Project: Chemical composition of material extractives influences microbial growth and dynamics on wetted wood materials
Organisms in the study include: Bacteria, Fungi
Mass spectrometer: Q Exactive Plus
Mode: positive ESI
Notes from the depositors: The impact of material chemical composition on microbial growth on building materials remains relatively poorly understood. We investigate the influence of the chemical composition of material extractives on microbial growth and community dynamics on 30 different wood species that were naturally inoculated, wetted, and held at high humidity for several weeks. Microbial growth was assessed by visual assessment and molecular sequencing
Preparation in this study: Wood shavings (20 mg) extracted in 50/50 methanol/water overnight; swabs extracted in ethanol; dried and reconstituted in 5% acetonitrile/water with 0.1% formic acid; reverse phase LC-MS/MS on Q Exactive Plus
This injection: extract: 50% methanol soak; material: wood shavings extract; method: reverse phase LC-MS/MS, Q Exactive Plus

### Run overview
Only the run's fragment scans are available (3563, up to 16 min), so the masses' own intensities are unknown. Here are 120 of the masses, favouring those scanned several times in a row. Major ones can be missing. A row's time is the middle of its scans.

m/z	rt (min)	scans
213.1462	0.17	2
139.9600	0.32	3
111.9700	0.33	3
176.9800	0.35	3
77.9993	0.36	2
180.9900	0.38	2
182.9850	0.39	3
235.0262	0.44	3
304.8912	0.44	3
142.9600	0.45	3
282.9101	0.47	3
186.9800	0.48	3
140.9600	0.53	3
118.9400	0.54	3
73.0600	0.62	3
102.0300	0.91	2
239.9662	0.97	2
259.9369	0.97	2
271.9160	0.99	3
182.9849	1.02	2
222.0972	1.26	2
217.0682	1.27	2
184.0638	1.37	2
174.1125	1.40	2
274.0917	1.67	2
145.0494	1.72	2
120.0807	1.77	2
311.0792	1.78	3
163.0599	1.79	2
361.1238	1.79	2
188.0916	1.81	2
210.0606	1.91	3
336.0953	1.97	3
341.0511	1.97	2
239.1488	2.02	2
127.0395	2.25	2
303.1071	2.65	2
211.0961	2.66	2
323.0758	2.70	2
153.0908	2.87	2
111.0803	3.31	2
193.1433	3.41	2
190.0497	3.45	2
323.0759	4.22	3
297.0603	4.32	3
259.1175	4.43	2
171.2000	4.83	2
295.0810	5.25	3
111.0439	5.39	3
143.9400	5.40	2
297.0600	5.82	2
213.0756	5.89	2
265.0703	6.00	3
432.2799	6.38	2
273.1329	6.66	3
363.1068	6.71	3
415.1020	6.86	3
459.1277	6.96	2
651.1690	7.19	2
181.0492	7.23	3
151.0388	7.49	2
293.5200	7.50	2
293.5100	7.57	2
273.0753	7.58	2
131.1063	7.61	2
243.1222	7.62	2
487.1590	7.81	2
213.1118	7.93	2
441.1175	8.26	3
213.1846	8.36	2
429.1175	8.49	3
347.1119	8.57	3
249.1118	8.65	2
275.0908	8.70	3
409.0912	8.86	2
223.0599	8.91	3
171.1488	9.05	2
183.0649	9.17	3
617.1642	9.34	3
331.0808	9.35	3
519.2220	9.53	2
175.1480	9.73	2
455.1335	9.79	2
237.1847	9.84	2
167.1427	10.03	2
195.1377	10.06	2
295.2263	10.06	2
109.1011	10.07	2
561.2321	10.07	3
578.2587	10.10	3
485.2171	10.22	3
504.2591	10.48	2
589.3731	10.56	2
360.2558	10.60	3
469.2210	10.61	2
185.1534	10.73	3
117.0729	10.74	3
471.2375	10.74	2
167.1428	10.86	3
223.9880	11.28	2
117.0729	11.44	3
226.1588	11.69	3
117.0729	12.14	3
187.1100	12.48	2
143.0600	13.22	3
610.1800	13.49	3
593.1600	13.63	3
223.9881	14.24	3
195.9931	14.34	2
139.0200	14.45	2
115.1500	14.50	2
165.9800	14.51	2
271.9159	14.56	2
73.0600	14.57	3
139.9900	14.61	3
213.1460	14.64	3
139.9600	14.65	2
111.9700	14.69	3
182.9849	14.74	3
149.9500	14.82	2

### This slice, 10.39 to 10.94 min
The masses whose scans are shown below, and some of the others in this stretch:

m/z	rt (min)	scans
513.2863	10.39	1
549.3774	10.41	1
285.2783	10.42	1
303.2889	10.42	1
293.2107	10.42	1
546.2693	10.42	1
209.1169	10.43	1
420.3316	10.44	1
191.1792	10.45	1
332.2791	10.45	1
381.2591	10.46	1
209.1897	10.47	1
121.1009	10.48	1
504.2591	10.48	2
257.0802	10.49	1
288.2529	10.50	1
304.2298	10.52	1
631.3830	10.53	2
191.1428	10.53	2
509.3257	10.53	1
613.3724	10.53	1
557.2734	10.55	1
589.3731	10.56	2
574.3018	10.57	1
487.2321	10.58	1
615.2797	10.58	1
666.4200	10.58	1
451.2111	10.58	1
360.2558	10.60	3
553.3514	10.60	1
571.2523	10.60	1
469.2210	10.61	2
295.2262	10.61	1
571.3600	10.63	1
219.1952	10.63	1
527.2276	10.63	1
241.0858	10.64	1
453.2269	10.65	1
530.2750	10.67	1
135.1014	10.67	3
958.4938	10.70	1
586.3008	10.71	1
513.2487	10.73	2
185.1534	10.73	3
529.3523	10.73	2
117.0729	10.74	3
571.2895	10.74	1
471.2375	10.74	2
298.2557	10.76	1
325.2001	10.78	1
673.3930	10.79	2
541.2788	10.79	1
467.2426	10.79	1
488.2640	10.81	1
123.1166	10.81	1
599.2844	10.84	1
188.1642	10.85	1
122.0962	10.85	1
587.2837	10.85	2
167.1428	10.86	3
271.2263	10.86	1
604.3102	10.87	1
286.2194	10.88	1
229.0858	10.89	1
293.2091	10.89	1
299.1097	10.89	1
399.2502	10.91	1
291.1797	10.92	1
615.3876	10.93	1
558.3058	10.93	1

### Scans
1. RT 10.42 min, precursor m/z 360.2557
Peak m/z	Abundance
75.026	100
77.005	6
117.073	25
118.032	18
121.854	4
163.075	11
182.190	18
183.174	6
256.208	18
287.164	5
Ranked ion formulas (unconfirmed): C19H38NO3S+ 0.85. Top candidate: [M+H]+ of C19H37NO3S. Assuming C19H38NO3S+: assigned ions: 256.208 C15H30NS+, 183.174 C12H23O+, 182.190 C12H24N+, 163.075 C10H11O2+, 118.032 C4H8NOS+, 117.073 C6H13S+, 77.005 C2H5OS+, 75.026 C3H7S+. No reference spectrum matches.

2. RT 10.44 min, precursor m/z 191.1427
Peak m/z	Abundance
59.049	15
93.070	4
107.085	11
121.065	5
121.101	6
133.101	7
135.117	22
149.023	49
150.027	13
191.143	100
Composition C13H19O+; not identified further. Confidence 1.00.
Peak assignments: 59.049: C3H7O+ (C10H12 lost); 93.070: C7H9+ (C6H10O lost); 107.085: C8H11+ (C5H8O lost); 121.065: C8H9O+ (C5H10 lost); 121.101: C9H13+ (C4H6O lost); 133.101: C10H13+ (C3H6O lost); 135.117: C10H15+ (C3H4O lost); 191.143: precursor

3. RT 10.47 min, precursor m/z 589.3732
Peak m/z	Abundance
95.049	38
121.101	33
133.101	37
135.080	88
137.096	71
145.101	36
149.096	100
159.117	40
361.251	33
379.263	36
C34H53O8+; most likely C34H52O8 as [M+H]+. No structure assigned. Confidence 0.71.
Peak assignments: 95.049: C6H7O+; 121.101: C9H13+; 133.101: C10H13+; 135.080: C9H11O+; 137.096: C9H13O+; 145.101: C11H13+; 149.096: C10H13O+; 159.117: C12H15+; 379.263: C26H35O2+

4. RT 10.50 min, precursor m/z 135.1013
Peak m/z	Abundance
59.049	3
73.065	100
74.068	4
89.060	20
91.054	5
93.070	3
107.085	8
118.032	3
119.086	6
Likely 2-(2-Ethoxyethoxy)ethanol, CCOCCOCCO (C6H14O3, [M+H]+). Confidence 0.80. Class: Organooxygen compounds.
Peak assignments: 73.065: C4H9O+ from *CCOCC; 89.060: C4H9O2+ (C2H6O lost)
Ranked candidates for C6H14O3 [M+H]+: 2-(2-Ethoxyethoxy)ethanol, CCOCCOCCO, p=0.80; none of these, p=0.20

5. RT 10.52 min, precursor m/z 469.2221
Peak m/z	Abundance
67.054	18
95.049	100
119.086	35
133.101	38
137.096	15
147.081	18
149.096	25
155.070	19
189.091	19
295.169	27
Tentative composition C27H33O7+. Confidence 0.60.
Peak assignments: 67.054: C5H7+; 95.049: C6H7O+; 119.086: C9H11+; 133.101: C10H13+; 137.096: C9H13O+; 147.081: C10H11O+; 149.096: C10H13O+; 155.070: C8H11O3+; 189.091: C12H13O2+; 295.169: C20H23O2+ (C7H10O5 lost)

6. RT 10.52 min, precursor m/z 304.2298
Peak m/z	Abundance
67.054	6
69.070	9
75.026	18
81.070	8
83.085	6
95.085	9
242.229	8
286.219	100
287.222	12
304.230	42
Mass differences fit H2O to 286.219. Ranked ion formulas (unconfirmed): C16H34NO2S+ 0.87. Top candidate: [M+H]+ of C16H33NO2S. Assuming C16H34NO2S+: peaks explained: 286.219 C16H32NOS+, 95.085 C7H11+, 83.085 C6H11+, 81.070 C6H9+, 75.026 C3H7S+, 69.070 C5H9+, 67.054 C5H7+. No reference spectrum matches.

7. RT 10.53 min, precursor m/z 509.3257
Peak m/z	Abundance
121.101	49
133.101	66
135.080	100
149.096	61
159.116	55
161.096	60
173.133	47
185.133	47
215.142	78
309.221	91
Tentative composition C32H45O5+. Confidence 0.77.
Peak assignments: 121.101: C9H13+; 133.101: C10H13+; 135.080: C9H11O+; 149.096: C10H13O+; 159.116: C12H15+; 161.096: C11H13O+; 173.133: C13H17+; 185.133: C14H17+; 215.142: C15H19O+; 309.221: C22H29O+

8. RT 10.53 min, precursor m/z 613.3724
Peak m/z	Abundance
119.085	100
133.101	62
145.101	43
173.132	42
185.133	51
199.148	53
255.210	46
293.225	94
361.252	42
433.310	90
Tentative composition C36H53O8+. Confidence 0.78.
Peak assignments: 119.085: C9H11+; 133.101: C10H13+; 145.101: C11H13+; 173.132: C13H17+; 185.133: C14H17+; 199.148: C15H19+; 255.210: C19H27+; 293.225: C22H29+; 361.252: C26H33O+; 433.310: C30H41O2+ (C6H12O6 lost)

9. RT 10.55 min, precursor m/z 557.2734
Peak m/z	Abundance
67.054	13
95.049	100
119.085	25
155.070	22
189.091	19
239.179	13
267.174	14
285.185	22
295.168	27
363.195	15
Tentative composition C31H41O9+. Confidence 0.89.
Peak assignments: 67.054: C5H7+; 95.049: C6H7O+; 119.085: C9H11+; 155.070: C8H11O3+; 189.091: C12H13O2+; 239.179: C18H23+; 267.174: C19H23O+; 285.185: C19H25O2+; 295.168: C20H23O2+; 363.195: C24H27O3+ (C7H14O6 lost)
Ranked candidates for C31H40O9 [M+H]+: COC(=O)CC1C(C)(C)C(OC(=O)C(C)C)C2(O)C=C3C4CC(=O)OC(c5ccoc5)C4(C)CCC3C1(C)C2=O, p=0.15; none of these, p=0.85

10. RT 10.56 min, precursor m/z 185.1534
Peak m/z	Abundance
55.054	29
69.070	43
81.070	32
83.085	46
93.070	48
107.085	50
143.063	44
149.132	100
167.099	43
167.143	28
C11H21O2+; most likely C11H20O2 as [M+H]+. No structure assigned. Confidence 0.87.
Peak assignments: 55.054: C4H7+ (C7H14O2 lost); 69.070: C5H9+ (C6H12O2 lost); 81.070: C6H9+ (C5H12O2 lost); 83.085: C6H11+ (C5H10O2 lost); 93.070: C7H9+; 107.085: C8H11+; 149.132: C11H17+ (2 H2O lost); 167.143: C11H19O+ (H2O lost)

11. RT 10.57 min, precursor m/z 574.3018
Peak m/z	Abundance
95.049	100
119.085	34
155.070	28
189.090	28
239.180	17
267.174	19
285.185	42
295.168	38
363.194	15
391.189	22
Tentative composition C31H44NO9+. Another ion of the same compound would help confirm this. Confidence 0.58.
Peak assignments: 95.049: C6H7O+; 119.085: C9H11+; 155.070: C8H11O3+; 189.090: C12H13O2+; 239.180: C18H23+; 267.174: C19H23O+; 285.185: C19H25O2+; 295.168: C20H23O2+; 363.194: C24H27O3+

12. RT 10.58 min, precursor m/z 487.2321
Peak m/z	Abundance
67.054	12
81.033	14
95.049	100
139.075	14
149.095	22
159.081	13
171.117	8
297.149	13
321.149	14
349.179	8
[M+H]+ of C27H34O8; a weak lead is 6-hydroxyangolensic acid methyl ester, C=C1C2CCC3(C)C(c4ccoc4)OC(=O)CC13OC1CC(=O)C(C)(C)C(C(O)C(=O)OC)C12C or something close to it. Confidence 0.69.
Peak assignments: 67.054: C5H7+; 81.033: C5H5O+; 95.049: C6H7O+; 139.075: C8H11O2+; 149.095: C10H13O+; 159.081: C11H11O+; 171.117: C13H15+; 297.149: C19H21O3+ (C8H14O5 lost); 321.149: C21H21O3+ (C6H14O5 lost); 349.179: C23H25O3+ (C4H10O5 lost)
Ranked candidates for C27H34O8 [M+H]+: 6-hydroxyangolensic acid methyl ester, C=C1C2CCC3(C)C(c4ccoc4)OC(=O)CC13OC1CC(=O)C(C)(C)C(C(O)C(=O)OC)C12C, p=0.34; C=C1C2C(O)CC3(C)C(c4ccoc4)OC(=O)CC13OC1CC(=O)C(C)(C)C(CC(=O)OC)C12C, p=0.06; Xyloccensin K, COC(=O)CC1C(C)(C)C2OC34CC2C(=O)C1(C)C3CCC1(C)C(c2ccoc2)OC(=O)CC14O, p=0.05; swietenolide, COC(=O)C(O)C1C(C)(C)C(O)C2CC3=C4CC(=O)OC(c5ccoc5)C4(C)CCC3C1(C)C2=O, p=0.04; none of these, p=0.51

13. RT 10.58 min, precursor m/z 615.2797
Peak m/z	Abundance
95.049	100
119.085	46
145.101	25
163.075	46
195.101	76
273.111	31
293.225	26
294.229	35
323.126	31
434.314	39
Tentative composition C33H43O11+. Confidence 0.58.
Peak assignments: 95.049: C6H7O+; 119.085: C9H11+; 145.101: C11H13+; 163.075: C10H11O2+; 195.101: C11H15O3+; 273.111: C16H17O4+; 293.225: C22H29+

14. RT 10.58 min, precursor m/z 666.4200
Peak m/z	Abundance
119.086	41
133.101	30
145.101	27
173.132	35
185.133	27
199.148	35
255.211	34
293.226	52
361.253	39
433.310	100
C36H60NO10+; most likely C36H56O10 as [M+NH4]+. No structure assigned. Confidence 0.74.
Peak assignments: 119.086: C9H11+; 133.101: C10H13+; 145.101: C11H13+; 173.132: C13H17+; 185.133: C14H17+; 199.148: C15H19+; 255.211: C19H27+; 293.226: C22H29+; 361.253: C26H33O+

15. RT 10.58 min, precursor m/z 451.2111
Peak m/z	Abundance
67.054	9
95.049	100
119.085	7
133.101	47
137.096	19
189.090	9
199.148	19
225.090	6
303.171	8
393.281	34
Elutes with scan 12, and the two masses fit one molecule, C27H34O8, as [M+H]+ there and [M+H-2H2O]+ here. So this ion is probably C27H31O6+.
Peak assignments: 67.054: C5H7+; 95.049: C6H7O+; 119.085: C9H11+; 133.101: C10H13+; 137.096: C9H13O+; 199.148: C15H19+; 225.090: C15H13O2+

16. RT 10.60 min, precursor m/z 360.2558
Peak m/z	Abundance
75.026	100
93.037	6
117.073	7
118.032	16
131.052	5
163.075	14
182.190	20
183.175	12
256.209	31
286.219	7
Formula only (level 4): C19H37NO3S, [M+H]+.
Peak assignments: 75.026: C3H7S+; 93.037: C3H9OS+; 117.073: C6H13S+; 118.032: C4H8NOS+; 131.052: C6H11OS+; 163.075: C10H11O2+; 182.190: C12H24N+ (C7H14O3S lost); 183.175: C12H23O+ (C7H15NO2S lost); 256.209: C15H30NS+ (C4H8O3 lost); 286.219: C16H32NOS+ (C3H6O2 lost)

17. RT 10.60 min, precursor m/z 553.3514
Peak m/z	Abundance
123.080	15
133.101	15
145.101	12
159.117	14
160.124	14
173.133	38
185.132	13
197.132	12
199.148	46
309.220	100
Comes out with scan 3, and together they fit one molecule, C34H52O8, as [M+H]+ there and [M+H-2H2O]+ here. The ion is then C34H49O6+.
Peak assignments: 123.080: C8H11O+; 133.101: C10H13+; 145.101: C11H13+; 159.117: C12H15+; 160.124: C12H16+•; 173.133: C13H17+; 185.132: C14H17+; 197.132: C15H17+; 199.148: C15H19+; 309.220: C22H29O+

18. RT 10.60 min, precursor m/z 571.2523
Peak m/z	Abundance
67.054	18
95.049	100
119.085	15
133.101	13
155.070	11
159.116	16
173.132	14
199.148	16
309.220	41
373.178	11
Ranked ion formulas (unconfirmed): C31H39O10+ 0.68. Assuming C31H39O10+: fragments: 373.178 C25H25O3+, 309.220 C22H29O+, 199.148 C15H19+, 173.132 C13H17+, 159.116 C12H15+, 155.070 C8H11O3+, 133.101 C10H13+, 119.085 C9H11+, 95.049 C6H7O+, 67.054 C5H7+. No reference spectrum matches.

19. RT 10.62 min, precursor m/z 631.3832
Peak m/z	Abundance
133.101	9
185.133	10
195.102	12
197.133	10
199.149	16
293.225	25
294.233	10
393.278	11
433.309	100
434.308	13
Comes out with scan 14, and the two masses fit one molecule, C36H56O10, as [M+NH4]+ there and [M+H-H2O]+ here. That would make the ion C36H55O9+.
Peak assignments: 133.101: C10H13+; 185.133: C14H17+; 195.102: C11H15O3+; 197.133: C15H17+; 199.149: C15H19+; 293.225: C22H29+; 393.278: C27H37O2+; 433.309: C30H41O2+ (C6H14O7 lost)

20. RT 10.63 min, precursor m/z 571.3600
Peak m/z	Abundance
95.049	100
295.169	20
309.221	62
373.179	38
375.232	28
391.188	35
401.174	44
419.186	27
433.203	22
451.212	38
Tentative composition C34H51O7+. Another ion of the same compound would help confirm this. Confidence 0.62.
Peak assignments: 95.049: C6H7O+; 295.169: C20H23O2+; 309.221: C22H29O+

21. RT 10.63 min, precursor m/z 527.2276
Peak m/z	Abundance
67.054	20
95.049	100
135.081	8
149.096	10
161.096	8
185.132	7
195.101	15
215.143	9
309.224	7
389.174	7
Tentative composition C29H35O9+. Confidence 0.83.
Peak assignments: 67.054: C5H7+; 95.049: C6H7O+; 135.081: C9H11O+; 149.096: C10H13O+; 161.096: C11H13O+; 185.132: C14H17+; 195.101: C11H15O3+; 215.143: C15H19O+; 389.174: C25H25O4+ (C4H10O5 lost)

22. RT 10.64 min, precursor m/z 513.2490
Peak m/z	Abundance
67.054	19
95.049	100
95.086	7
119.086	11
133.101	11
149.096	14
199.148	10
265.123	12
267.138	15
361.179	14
Tentative composition C29H37O8+. Confidence 0.83.
Peak assignments: 67.054: C5H7+; 95.049: C6H7O+; 95.086: C7H11+; 119.086: C9H11+; 133.101: C10H13+; 149.096: C10H13O+; 199.148: C15H19+; 265.123: C18H17O2+; 267.138: C18H19O2+; 361.179: C24H25O3+ (C5H12O5 lost)

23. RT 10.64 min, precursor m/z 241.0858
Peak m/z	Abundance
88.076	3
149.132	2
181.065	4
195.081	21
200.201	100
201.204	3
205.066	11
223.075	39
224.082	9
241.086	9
C15H13O3+; most likely C15H12O3 as [M+H]+. No structure assigned. Much of the strong signal is not assigned to this ion.

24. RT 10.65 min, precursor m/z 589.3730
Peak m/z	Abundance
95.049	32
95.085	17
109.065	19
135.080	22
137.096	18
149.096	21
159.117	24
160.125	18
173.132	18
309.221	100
C34H53O8+; most likely C34H52O8 as [M+H]+. No structure assigned. Confidence 0.71.
Peak assignments: 95.049: C6H7O+; 95.085: C7H11+; 109.065: C7H9O+; 135.080: C9H11O+; 137.096: C9H13O+; 149.096: C10H13O+; 159.117: C12H15+; 160.125: C12H16+•; 173.132: C13H17+; 309.221: C22H29O+

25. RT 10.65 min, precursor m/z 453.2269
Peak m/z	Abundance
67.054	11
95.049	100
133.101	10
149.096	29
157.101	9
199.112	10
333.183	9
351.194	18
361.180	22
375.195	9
Tentative composition C27H33O6+. Confidence 0.80.
Peak assignments: 67.054: C5H7+; 95.049: C6H7O+; 133.101: C10H13+; 149.096: C10H13O+; 157.101: C12H13+; 199.112: C14H15O+; 333.183: C23H25O2+ (C4H8O4 lost); 351.194: C23H27O3+ (C4H6O3 lost); 361.180: C24H25O3+ (C3H8O3 lost); 375.195: C25H27O3+ (C2H6O3 lost)

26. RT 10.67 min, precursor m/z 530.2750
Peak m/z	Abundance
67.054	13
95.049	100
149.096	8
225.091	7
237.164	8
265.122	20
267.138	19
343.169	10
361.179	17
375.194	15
Tentative composition C29H40NO8+. Another ion of the same compound would help confirm this. Confidence 0.74.
Peak assignments: 67.054: C5H7+; 95.049: C6H7O+; 149.096: C10H13O+; 225.091: C15H13O2+; 237.164: C18H21+; 265.122: C18H17O2+; 267.138: C18H19O2+

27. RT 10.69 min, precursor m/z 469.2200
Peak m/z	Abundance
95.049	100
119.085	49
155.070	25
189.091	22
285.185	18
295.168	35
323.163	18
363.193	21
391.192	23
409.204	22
Mass differences fit C6H10O4 to 323.163. Ranked ion formulas (unconfirmed): C27H33O7+ 0.76; C25H34NaO7+ 0.23. Assuming C27H33O7+: fragments: 391.192 C25H27O4+, 363.193 C24H27O3+, 323.163 C21H23O3+, 295.168 C20H23O2+, 285.185 C19H25O2+, 189.091 C12H13O2+, 155.070 C8H11O3+, 119.085 C9H11+, 95.049 C6H7O+. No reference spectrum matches.

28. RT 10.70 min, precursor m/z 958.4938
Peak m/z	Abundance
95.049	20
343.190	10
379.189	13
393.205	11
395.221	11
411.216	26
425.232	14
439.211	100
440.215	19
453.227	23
[2M+NH4]+ of C27H34O7; a weak lead is Methyl angolensate, C=C1C2CCC3(C)C(c4ccoc4)OC(=O)CC13OC1CC(=O)C(C)(C)C(CC(=O)OC)C12C or something close to it. Another ion of the same compound would help confirm this. Confidence 0.69.
Peak assignments: 95.049: C6H7O+; 343.190: C21H27O4+; 379.189: C24H27O4+; 393.205: C25H29O4+; 395.221: C25H31O4+; 411.216: C25H31O5+; 425.232: C26H33O5+; 439.211: C26H31O6+; 453.227: C27H33O6+

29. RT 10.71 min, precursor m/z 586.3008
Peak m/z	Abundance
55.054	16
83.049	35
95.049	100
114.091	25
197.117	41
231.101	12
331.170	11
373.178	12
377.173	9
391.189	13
By mass alone: 83.049 C5H7O+, 55.054 C4H7+. No confident formula. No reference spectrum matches.

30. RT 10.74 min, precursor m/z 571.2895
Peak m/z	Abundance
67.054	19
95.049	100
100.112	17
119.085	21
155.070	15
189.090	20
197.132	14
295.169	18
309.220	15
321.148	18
Tentative composition C32H43O9+. Confidence 0.81.
Peak assignments: 67.054: C5H7+; 95.049: C6H7O+; 119.085: C9H11+; 155.070: C8H11O3+; 189.090: C12H13O2+; 197.132: C15H17+; 295.169: C20H23O2+; 309.220: C22H29O+; 321.148: C21H21O3+

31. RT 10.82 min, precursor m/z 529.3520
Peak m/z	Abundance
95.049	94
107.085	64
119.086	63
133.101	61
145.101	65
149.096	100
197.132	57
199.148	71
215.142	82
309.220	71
C32H49O6+; most likely C32H48O6 as [M+H]+. No structure assigned. Confidence 0.80.
Peak assignments: 95.049: C6H7O+; 107.085: C8H11+; 119.086: C9H11+; 133.101: C10H13+; 145.101: C11H13+; 149.096: C10H13O+; 197.132: C15H17+; 199.148: C15H19+; 215.142: C15H19O+; 309.220: C22H29O+
Ranked candidates for C32H48O6 [M+H]+: Alisol C monoacetate, CC(=O)OC(CC(C)C1=C2CC(O)C3C4(C)CCC(=O)C(C)(C)C4CCC3(C)C2(C)CC1=O)C1OC1(C)C, p=0.10; CC(=O)OC1CC2C(C)(C)C(=O)C=CC2(C)C2CCC3(C)C(=CCC3C(CO)CC(O)C3OC3(C)C)C12C, p=0.04; none of these, p=0.86

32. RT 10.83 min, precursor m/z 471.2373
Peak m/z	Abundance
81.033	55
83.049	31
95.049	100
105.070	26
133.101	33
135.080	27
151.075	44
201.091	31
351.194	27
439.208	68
[M+H]+ of C27H34O7; probably Methyl angolensate, C=C1C2CCC3(C)C(c4ccoc4)OC(=O)CC13OC1CC(=O)C(C)(C)C(CC(=O)OC)C12C or a near isomer. Confidence 0.73.
Peak assignments: 81.033: C5H5O+; 83.049: C5H7O+; 95.049: C6H7O+; 105.070: C8H9+; 133.101: C10H13+; 135.080: C9H11O+; 151.075: C9H11O2+; 201.091: C13H13O2+; 351.194: C23H27O3+ (C4H8O4 lost)
Ranked candidates for C27H34O7 [M+H]+: Methyl angolensate, C=C1C2CCC3(C)C(c4ccoc4)OC(=O)CC13OC1CC(=O)C(C)(C)C(CC(=O)OC)C12C, p=0.11; none of these, p=0.89

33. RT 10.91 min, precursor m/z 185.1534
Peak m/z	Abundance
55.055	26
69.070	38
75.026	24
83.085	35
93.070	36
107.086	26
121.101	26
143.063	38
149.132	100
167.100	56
C11H21O2+; most likely C11H20O2 as [M+H]+. No structure assigned. Confidence 0.87.
Peak assignments: 55.055: C4H7+ (C7H14O2 lost); 69.070: C5H9+ (C6H12O2 lost); 83.085: C6H11+ (C5H10O2 lost); 93.070: C7H9+; 107.086: C8H11+; 121.101: C9H13+; 149.132: C11H17+ (2 H2O lost)

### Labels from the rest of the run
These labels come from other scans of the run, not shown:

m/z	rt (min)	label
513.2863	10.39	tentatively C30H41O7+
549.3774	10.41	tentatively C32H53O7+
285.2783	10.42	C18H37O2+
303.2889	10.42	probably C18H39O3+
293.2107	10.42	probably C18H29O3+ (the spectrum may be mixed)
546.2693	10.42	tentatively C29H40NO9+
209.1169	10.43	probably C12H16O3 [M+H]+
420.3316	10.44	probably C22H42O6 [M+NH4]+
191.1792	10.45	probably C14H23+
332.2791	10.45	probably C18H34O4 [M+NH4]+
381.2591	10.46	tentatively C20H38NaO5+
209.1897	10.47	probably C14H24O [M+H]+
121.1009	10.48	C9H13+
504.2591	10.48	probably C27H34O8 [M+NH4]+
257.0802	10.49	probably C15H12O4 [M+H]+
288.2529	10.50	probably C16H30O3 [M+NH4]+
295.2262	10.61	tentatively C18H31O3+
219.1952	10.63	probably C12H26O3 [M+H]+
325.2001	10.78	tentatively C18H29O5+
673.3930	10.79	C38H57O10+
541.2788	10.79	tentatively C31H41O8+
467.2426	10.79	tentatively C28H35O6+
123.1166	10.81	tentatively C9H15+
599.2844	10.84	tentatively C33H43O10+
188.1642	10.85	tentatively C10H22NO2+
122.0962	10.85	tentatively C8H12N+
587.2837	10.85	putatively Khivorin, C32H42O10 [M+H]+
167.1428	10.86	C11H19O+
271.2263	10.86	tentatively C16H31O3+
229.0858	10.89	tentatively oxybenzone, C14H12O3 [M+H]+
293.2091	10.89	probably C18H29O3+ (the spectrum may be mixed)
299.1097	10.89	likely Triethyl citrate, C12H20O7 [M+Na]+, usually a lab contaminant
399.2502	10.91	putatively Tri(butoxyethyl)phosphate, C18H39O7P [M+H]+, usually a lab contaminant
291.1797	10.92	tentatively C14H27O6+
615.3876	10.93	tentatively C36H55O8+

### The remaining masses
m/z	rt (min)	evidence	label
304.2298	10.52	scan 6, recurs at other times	unknown (perhaps background, or a peak's tail)
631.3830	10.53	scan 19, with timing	probably [M+H-H2O]+ of the molecule that gives 666.4200 (C36H56O10)
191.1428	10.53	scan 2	C13H19O+
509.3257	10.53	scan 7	tentatively C32H45O5+
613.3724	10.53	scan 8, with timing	probably [M+H-2H2O]+ of the molecule that gives 666.4200 (C36H56O10)
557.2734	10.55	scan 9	tentatively C31H41O9+
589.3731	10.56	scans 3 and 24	probably C34H52O8 [M+H]+
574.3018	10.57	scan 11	tentatively C31H44NO9+
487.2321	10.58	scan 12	tentatively 6-hydroxyangolensic acid methyl ester or an isomer, C27H34O8 [M+H]+
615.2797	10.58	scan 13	tentatively C33H43O11+
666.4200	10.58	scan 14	probably C36H56O10 [M+NH4]+
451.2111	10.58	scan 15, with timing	probably [M+H-2H2O]+ of the molecule that gives 487.2321 (tentatively 6-hydroxyangolensic acid methyl ester or an isomer)
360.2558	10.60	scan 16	probably C19H37NO3S [M+H]+
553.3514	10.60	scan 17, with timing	probably [M+H-2H2O]+ of the molecule that gives 589.3731 (C34H52O8)
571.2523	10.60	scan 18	unknown
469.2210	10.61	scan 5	tentatively C27H33O7+
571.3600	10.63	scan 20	tentatively C34H51O7+
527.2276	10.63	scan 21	tentatively C29H35O9+
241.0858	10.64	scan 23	probably C15H12O3 [M+H]+ (the spectrum may be mixed)
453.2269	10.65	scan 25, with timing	probably [M+H-H2O]+ of the molecule that gives 958.4938 (tentatively Methyl angolensate or an isomer)
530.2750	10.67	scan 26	tentatively C29H40NO8+
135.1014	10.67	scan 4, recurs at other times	likely 2-(2-Ethoxyethoxy)ethanol, C6H14O3 [M+H]+, usually a lab contaminant (perhaps background, or a peak's tail)
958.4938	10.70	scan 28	tentatively Methyl angolensate or an isomer, C27H34O7 [2M+NH4]+
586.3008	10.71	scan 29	unknown
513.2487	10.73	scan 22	tentatively C29H37O8+
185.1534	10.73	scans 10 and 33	probably C11H20O2 [M+H]+
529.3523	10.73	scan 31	probably C32H48O6 [M+H]+
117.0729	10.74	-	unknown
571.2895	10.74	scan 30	tentatively C32H43O9+
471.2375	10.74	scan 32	likely Methyl angolensate or an isomer, C27H34O7 [M+H]+
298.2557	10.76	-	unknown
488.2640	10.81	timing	probably [M+NH4]+ of the molecule that gives 471.2375 (likely Methyl angolensate or an isomer)
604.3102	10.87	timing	probably [M+NH4]+ of the molecule that gives 587.2837 (putatively Khivorin)
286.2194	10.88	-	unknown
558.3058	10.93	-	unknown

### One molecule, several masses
- At 10.56 min, 2 masses probably come from one molecule, C34H52O8: 589.3731 [M+H]+ and 553.3514 [M+H-2H2O]+.
- At 10.58 min, 2 masses probably come from one molecule, tentatively 6-hydroxyangolensic acid methyl ester or an isomer (C27H34O8): 487.2321 [M+H]+ and 451.2111 [M+H-2H2O]+.
- At 10.58 min, 3 masses probably come from one molecule, C36H56O10: 666.4200 [M+NH4]+, 631.3830 [M+H-H2O]+ and 613.3724 [M+H-2H2O]+.
- At 10.70 min, 2 masses probably come from one molecule, tentatively Methyl angolensate or an isomer (C27H34O7): 958.4938 [2M+NH4]+ and 453.2269 [M+H-H2O]+.
- At 10.74 min, 2 masses probably come from one molecule, likely Methyl angolensate or an isomer (C27H34O7): 471.2375 [M+H]+ and 488.2640 [M+NH4]+.
- At 10.85 min, 2 masses probably come from one molecule, putatively Khivorin (C32H42O10): 587.2837 [M+H]+ and 604.3102 [M+NH4]+.